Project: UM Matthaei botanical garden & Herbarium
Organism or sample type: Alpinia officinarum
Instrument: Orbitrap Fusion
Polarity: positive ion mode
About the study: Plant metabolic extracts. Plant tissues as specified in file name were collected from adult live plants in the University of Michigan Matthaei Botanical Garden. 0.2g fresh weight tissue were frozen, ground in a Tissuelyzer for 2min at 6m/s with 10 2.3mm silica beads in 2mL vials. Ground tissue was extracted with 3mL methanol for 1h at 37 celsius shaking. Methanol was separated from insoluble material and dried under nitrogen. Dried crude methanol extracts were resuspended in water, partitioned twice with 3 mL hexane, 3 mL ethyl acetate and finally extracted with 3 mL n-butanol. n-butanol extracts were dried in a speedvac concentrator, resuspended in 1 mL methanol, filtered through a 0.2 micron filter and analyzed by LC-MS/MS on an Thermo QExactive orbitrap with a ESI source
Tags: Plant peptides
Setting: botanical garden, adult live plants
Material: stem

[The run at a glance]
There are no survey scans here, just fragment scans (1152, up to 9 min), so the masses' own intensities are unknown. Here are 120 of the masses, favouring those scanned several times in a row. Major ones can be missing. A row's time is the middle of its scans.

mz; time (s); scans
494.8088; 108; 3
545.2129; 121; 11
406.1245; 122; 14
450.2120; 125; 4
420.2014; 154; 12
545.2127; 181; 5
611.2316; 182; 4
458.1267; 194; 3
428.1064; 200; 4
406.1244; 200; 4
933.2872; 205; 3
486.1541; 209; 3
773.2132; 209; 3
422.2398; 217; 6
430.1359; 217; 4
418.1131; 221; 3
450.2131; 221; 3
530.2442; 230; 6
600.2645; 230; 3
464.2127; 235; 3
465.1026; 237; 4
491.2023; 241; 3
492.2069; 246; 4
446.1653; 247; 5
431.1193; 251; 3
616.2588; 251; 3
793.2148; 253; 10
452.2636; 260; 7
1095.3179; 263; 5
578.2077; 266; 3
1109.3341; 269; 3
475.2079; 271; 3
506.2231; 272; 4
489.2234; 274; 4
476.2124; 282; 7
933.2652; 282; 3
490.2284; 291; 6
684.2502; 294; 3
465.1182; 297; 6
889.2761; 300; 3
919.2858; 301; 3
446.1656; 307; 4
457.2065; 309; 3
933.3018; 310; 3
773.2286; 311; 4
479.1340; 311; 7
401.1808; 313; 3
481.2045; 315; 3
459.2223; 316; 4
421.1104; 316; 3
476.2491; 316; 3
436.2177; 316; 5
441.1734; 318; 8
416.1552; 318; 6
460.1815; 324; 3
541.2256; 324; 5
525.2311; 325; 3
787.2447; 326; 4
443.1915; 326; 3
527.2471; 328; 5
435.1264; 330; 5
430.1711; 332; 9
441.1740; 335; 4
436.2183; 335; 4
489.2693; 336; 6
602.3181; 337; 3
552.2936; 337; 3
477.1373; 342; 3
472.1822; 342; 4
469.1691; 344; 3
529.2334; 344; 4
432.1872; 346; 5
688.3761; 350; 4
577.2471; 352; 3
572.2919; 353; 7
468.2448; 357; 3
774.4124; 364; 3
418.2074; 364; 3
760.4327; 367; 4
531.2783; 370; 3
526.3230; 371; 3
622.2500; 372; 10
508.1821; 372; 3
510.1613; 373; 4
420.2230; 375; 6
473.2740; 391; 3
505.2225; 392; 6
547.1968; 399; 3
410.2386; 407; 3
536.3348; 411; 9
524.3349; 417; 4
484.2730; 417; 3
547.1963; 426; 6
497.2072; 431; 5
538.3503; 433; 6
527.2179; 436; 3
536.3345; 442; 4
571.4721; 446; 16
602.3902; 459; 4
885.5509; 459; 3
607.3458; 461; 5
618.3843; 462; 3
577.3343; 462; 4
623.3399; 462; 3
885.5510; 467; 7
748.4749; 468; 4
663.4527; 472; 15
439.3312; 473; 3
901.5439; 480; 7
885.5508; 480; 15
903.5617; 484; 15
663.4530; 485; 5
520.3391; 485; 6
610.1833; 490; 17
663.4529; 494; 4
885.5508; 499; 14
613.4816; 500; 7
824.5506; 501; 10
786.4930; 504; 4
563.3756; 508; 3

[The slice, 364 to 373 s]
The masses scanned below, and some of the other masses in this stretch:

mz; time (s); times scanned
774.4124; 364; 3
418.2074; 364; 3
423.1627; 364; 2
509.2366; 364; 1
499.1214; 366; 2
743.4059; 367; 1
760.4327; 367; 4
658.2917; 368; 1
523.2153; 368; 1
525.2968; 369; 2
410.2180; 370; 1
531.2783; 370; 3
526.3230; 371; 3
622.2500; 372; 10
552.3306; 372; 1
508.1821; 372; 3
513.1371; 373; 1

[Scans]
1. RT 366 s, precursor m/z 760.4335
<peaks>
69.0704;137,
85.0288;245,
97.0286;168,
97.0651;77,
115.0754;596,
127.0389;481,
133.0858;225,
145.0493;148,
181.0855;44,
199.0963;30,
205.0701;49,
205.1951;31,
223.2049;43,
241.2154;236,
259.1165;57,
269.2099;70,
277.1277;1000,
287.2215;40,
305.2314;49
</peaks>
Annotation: Tentatively CCCC(O)CC(=O)OC1C(OC2C(CO)OC(OCC(O)CCCCCCCCCCCCC(O)C(=O)O)C(O)C2O)OC(CO)C(O)C1O or a related isomer (C34H62O17, [M+NH4]+). Class: Saccharolipids.
Peak assignments: 305.2314: C16H33O5+ | 287.2215: C16H31O4+ | 277.1277: C12H21O7+ | 241.2154: C15H29O2+ | 223.2049: C15H27O+ | 205.0701: C8H13O6+ | 181.0855: C10H13O3+ | 145.0493: C6H9O4+ | 133.0858: C6H13O3+ | 127.0389: C6H7O3+ | 115.0754: C6H11O2+ | 97.0651: C6H9O+ | 97.0286: C5H5O2+ | 85.0288: C4H5O2+ | 69.0704: C5H9+

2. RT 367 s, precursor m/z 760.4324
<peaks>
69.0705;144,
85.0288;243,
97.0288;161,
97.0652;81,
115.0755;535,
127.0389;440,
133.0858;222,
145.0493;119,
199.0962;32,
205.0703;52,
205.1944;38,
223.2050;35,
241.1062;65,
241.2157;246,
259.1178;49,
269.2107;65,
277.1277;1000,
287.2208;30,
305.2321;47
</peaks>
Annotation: Tentatively CCCC(O)CC(=O)OC1C(OC2C(CO)OC(OCC(O)CCCCCCCCCCCCC(O)C(=O)O)C(O)C2O)OC(CO)C(O)C1O or a related isomer (C34H62O17, [M+NH4]+). Class: Saccharolipids.
Peak assignments: 305.2321: C16H33O5+ | 277.1277: C12H21O7+ | 269.2107: C16H29O3+ | 259.1178: C12H19O6+ | 241.2157: C15H29O2+ | 241.1062: C12H17O5+ | 205.0703: C8H13O6+ | 145.0493: C6H9O4+ | 133.0858: C6H13O3+ | 127.0389: C6H7O3+ | 115.0755: C6H11O2+ | 97.0652: C6H9O+ | 97.0288: C5H5O2+ | 85.0288: C4H5O2+ | 69.0705: C5H9+

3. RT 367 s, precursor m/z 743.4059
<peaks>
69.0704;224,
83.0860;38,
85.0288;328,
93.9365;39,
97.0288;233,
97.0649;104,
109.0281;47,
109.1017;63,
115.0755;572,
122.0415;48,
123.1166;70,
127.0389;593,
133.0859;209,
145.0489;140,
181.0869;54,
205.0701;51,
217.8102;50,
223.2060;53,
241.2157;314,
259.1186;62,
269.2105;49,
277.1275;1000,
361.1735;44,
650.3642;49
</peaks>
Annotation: Appears at about the same time as scan 1, and the two masses fit one molecule, C34H62O17, as [M+NH4]+ there and [M+H]+ here. So this ion is probably C34H63O17+.
Peak assignments: 277.1275: C12H21O7+ | 269.2105: C16H29O3+ | 259.1186: C12H19O6+ | 241.2157: C15H29O2+ | 223.2060: C15H27O+ | 205.0701: C8H13O6+ | 181.0869: C10H13O3+ | 145.0489: C6H9O4+ | 133.0859: C6H13O3+ | 127.0389: C6H7O3+ | 123.1166: C9H15+ | 115.0755: C6H11O2+ | 109.1017: C8H13+ | 109.0281: C6H5O2+ | 97.0649: C6H9O+ | 97.0288: C5H5O2+ | 85.0288: C4H5O2+ | 69.0704: C5H9+

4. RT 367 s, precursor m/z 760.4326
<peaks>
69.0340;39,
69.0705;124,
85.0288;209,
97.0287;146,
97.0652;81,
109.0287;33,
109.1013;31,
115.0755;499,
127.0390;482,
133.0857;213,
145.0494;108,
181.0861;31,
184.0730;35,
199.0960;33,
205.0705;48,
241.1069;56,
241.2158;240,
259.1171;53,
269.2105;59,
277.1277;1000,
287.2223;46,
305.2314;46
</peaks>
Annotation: Tentatively CCCC(O)CC(=O)OC1C(OC2C(CO)OC(OCC(O)CCCCCCCCCCCCC(O)C(=O)O)C(O)C2O)OC(CO)C(O)C1O or a related isomer (C34H62O17, [M+NH4]+). Class: Saccharolipids.
Peak assignments: 305.2314: C16H33O5+ | 287.2223: C16H31O4+ | 277.1277: C12H21O7+ | 269.2105: C16H29O3+ | 259.1171: C12H19O6+ | 241.2158: C15H29O2+ | 241.1069: C12H17O5+ | 205.0705: C8H13O6+ | 145.0494: C6H9O4+ | 133.0857: C6H13O3+ | 127.0390: C6H7O3+ | 115.0755: C6H11O2+ | 97.0652: C6H9O+ | 97.0287: C5H5O2+ | 85.0288: C4H5O2+ | 69.0705: C5H9+

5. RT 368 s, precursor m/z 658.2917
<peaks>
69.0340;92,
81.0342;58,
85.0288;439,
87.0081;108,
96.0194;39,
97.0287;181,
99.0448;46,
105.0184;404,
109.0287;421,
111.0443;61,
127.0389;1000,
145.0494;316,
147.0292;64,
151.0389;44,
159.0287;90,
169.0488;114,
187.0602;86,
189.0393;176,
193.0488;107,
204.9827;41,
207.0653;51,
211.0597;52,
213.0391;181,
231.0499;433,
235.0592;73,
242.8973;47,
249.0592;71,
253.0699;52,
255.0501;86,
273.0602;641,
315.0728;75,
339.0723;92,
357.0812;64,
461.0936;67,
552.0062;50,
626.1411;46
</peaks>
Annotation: Likely formula C27H44O17 ([M+NH4]+, ion C27H48NO17+).
Peak assignments: 357.0812: C15H17O10+ | 339.0723: C15H15O9+ | 273.0602: C11H13O8+ | 255.0501: C11H11O7+ | 253.0699: C12H13O6+ | 235.0592: C12H11O5+ | 231.0499: C9H11O7+ | 213.0391: C9H9O6+ | 211.0597: C10H11O5+ | 207.0653: C11H11O4+ | 193.0488: C10H9O4+ | 189.0393: C7H9O6+ | 187.0602: C8H11O5+ | 169.0488: C8H9O4+ | 159.0287: C6H7O5+ | 151.0389: C8H7O3+ | 147.0292: C5H7O5+ | 145.0494: C6H9O4+ | 127.0389: C6H7O3+ | 111.0443: C6H7O2+ | 109.0287: C6H5O2+ | 105.0184: C3H5O4+ | 99.0448: C5H7O2+ | 97.0287: C5H5O2+ | 87.0081: C3H3O3+ | 85.0288: C4H5O2+ | 81.0342: C5H5O+ | 69.0340: C4H5O+

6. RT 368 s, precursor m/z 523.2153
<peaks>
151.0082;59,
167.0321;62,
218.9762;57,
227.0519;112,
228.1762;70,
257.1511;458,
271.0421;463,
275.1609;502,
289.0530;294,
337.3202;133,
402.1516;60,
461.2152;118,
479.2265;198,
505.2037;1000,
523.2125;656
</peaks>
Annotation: Likely formula C24H36O11 ([M+Na]+, ion C24H36NaO11+). Class: Prenol lipids.
Peak assignments: 523.2125: C24H36NaO11+ precursor | 505.2037: C24H34NaO10+ (H2O lost) | 479.2265: C23H36NaO9+ (CO2 lost) | 461.2152: C23H34NaO8+ (CH2O3 lost) | 289.0530: C9H14NaO9+ | 275.1609: C15H24NaO3+ | 271.0421: C9H12NaO8+ | 257.1511: C15H22NaO2+ | 227.0519: C8H12NaO6+ | 167.0321: C6H8NaO4+

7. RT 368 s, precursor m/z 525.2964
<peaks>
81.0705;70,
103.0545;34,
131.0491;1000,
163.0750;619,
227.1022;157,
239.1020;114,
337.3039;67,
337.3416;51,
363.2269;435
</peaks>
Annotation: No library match. Candidate ion formulas, none certain: C30H41N2O6+, score 0.12. By mass alone: 81.0705 C6H9+.

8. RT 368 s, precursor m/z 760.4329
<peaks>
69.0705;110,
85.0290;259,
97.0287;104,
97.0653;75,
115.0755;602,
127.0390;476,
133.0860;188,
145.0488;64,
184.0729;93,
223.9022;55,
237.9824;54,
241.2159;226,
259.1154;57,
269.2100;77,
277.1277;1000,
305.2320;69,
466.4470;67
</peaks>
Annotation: Tentatively CCCC(O)CC(=O)OC1C(OC2C(CO)OC(OCC(O)CCCCCCCCCCCCC(O)C(=O)O)C(O)C2O)OC(CO)C(O)C1O or a related isomer (C34H62O17, [M+NH4]+). Class: Saccharolipids.
Peak assignments: 305.2320: C16H33O5+ | 277.1277: C12H21O7+ | 241.2159: C15H29O2+ | 237.9824: C5H4NO10+ | 145.0488: C6H9O4+ | 133.0860: C6H13O3+ | 127.0390: C6H7O3+ | 115.0755: C6H11O2+ | 97.0653: C6H9O+ | 97.0287: C5H5O2+ | 85.0290: C4H5O2+ | 69.0705: C5H9+

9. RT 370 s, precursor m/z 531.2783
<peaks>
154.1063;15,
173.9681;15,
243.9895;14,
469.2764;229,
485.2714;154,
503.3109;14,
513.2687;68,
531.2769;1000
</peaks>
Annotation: Likely formula C24H44O11 ([M+Na]+, ion C24H44NaO11+). A better scan would help confirm this.
Peak assignments: 531.2769: C24H44NaO11+ precursor | 513.2687: C24H42NaO10+ (H2O lost) | 485.2714: C23H42NaO9+ (CH2O2 lost) | 469.2764: C23H42NaO8+ (CH2O3 lost)

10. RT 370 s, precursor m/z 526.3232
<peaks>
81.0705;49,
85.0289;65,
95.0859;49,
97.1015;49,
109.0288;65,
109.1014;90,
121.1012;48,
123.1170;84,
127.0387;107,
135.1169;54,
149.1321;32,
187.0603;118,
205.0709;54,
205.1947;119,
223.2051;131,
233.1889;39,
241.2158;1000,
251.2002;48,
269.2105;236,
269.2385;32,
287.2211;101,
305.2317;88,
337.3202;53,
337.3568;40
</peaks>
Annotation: Appears at about the same time as scan 9, and the two masses fit one molecule, C24H44O11, as [M+Na]+ there and [M+NH4]+ here. The ion is then C24H48NO11+.
Peak assignments: 305.2317: C16H33O5+ | 287.2211: C16H31O4+ | 269.2105: C16H29O3+ | 251.2002: C16H27O2+ | 241.2158: C15H29O2+ | 223.2051: C15H27O+ | 205.1947: C15H25+ | 205.0709: C8H13O6+ | 187.0603: C8H11O5+ | 135.1169: C10H15+ | 127.0387: C6H7O3+ | 123.1170: C9H15+ | 121.1012: C9H13+ | 109.1014: C8H13+ | 109.0288: C6H5O2+ | 97.1015: C7H13+ | 95.0859: C7H11+ | 85.0289: C4H5O2+ | 81.0705: C6H9+

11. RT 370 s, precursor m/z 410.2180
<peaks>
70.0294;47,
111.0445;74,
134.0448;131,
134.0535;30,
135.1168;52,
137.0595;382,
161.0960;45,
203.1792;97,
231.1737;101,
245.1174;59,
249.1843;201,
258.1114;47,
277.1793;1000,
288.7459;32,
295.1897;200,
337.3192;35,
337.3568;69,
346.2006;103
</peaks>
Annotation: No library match. Candidate ion formulas, none certain: C21H32NO7+, score 0.28. By mass alone: 135.1168 C10H15+, 111.0445 C6H7O2+.

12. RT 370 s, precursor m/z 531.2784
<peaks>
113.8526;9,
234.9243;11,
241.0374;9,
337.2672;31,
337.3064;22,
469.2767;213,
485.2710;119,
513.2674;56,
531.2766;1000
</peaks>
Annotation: Likely formula C24H44O11 ([M+Na]+, ion C24H44NaO11+). A better scan would help confirm this.
Peak assignments: 531.2766: C24H44NaO11+ precursor | 513.2674: C24H42NaO10+ (H2O lost) | 485.2710: C23H42NaO9+ (CH2O2 lost) | 469.2767: C23H42NaO8+ (CH2O3 lost) | 337.3064: C20H42NaO2+

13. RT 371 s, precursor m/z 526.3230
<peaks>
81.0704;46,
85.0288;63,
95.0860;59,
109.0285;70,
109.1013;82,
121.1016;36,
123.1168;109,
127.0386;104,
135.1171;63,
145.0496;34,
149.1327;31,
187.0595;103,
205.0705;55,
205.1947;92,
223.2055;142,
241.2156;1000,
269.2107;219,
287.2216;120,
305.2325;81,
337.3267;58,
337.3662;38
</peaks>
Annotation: Elutes with scan 9, and the two masses fit one molecule, C24H44O11, as [M+Na]+ there and [M+NH4]+ here. So this ion is probably C24H48NO11+.
Peak assignments: 305.2325: C16H33O5+ | 287.2216: C16H31O4+ | 269.2107: C16H29O3+ | 241.2156: C15H29O2+ | 223.2055: C15H27O+ | 205.1947: C15H25+ | 205.0705: C8H13O6+ | 187.0595: C8H11O5+ | 135.1171: C10H15+ | 127.0386: C6H7O3+ | 123.1168: C9H15+ | 109.1013: C8H13+ | 109.0285: C6H5O2+ | 95.0860: C7H11+ | 85.0288: C4H5O2+ | 81.0704: C6H9+

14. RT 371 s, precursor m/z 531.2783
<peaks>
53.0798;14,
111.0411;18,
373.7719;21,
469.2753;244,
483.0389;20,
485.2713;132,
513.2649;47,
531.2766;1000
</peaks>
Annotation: Likely formula C24H44O11 ([M+Na]+, ion C24H44NaO11+). A better scan would help confirm this.
Peak assignments: 531.2766: C24H44NaO11+ precursor | 485.2713: C23H42NaO9+ (CH2O2 lost) | 469.2753: C23H42NaO8+ (CH2O3 lost) | 111.0411: C4H8NaO2+

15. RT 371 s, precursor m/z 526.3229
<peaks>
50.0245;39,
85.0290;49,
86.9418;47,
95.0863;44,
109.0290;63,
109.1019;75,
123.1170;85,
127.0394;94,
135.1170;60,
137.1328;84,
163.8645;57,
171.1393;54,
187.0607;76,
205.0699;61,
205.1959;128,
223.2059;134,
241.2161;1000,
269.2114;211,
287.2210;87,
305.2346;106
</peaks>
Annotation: Comes out with scan 9, and the two masses fit one molecule, C24H44O11, as [M+Na]+ there and [M+NH4]+ here. That would make the ion C24H48NO11+.
Peak assignments: 287.2210: C16H31O4+ | 269.2114: C16H29O3+ | 241.2161: C15H29O2+ | 223.2059: C15H27O+ | 205.1959: C15H25+ | 205.0699: C8H13O6+ | 187.0607: C8H11O5+ | 137.1328: C10H17+ | 135.1170: C10H15+ | 127.0394: C6H7O3+ | 123.1170: C9H15+ | 109.1019: C8H13+ | 109.0290: C6H5O2+ | 95.0863: C7H11+ | 85.0290: C4H5O2+

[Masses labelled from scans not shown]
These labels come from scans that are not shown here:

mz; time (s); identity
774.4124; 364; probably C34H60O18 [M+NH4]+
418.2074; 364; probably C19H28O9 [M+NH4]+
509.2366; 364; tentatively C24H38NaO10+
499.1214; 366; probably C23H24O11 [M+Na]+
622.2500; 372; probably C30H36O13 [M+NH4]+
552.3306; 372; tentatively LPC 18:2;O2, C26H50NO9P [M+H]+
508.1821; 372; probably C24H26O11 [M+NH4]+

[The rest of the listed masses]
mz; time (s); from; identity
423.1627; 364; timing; probably [M+Na]+ of the molecule that gives 418.2074 (C19H28O9)
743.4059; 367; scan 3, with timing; probably [M+H]+ of the molecule that gives 760.4327 (C34H62O17)
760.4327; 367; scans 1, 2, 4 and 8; tentatively CCCC(O)CC(=O)OC1C(OC2C(CO)OC(OCC(O)CCCCCCCCCCCCC(O)C(=O)O)C(O)C2O)OC(CO)C(O)C1O or an isomer, C34H62O17 [M+NH4]+
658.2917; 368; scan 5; probably C27H44O17 [M+NH4]+
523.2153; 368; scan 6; probably C24H36O11 [M+Na]+
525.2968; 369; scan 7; unknown
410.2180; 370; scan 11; unknown
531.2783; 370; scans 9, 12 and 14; probably C24H44O11 [M+Na]+
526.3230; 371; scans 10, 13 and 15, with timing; probably [M+NH4]+ of the molecule that gives 531.2783 (C24H44O11)
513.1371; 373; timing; probably [M+Na]+ of the molecule that gives 508.1821 (C24H26O11)

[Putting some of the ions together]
- At 364 s, 2 masses probably come from one molecule, C19H28O9: 418.2074 [M+NH4]+ and 423.1627 [M+Na]+.
- At 367 s, 2 masses probably come from one molecule, tentatively CCCC(O)CC(=O)OC1C(OC2C(CO)OC(OCC(O)CCCCCCCCCCCCC(O)C(=O)O)C(O)C2O)OC(CO)C(O)C1O or an isomer (C34H62O17): 760.4327 [M+NH4]+ and 743.4059 [M+H]+.
- At 370 s, 2 masses probably come from one molecule, C24H44O11: 531.2783 [M+Na]+ and 526.3230 [M+NH4]+.
- At 372 s, 2 masses probably come from one molecule, C24H26O11: 508.1821 [M+NH4]+ and 513.1371 [M+Na]+.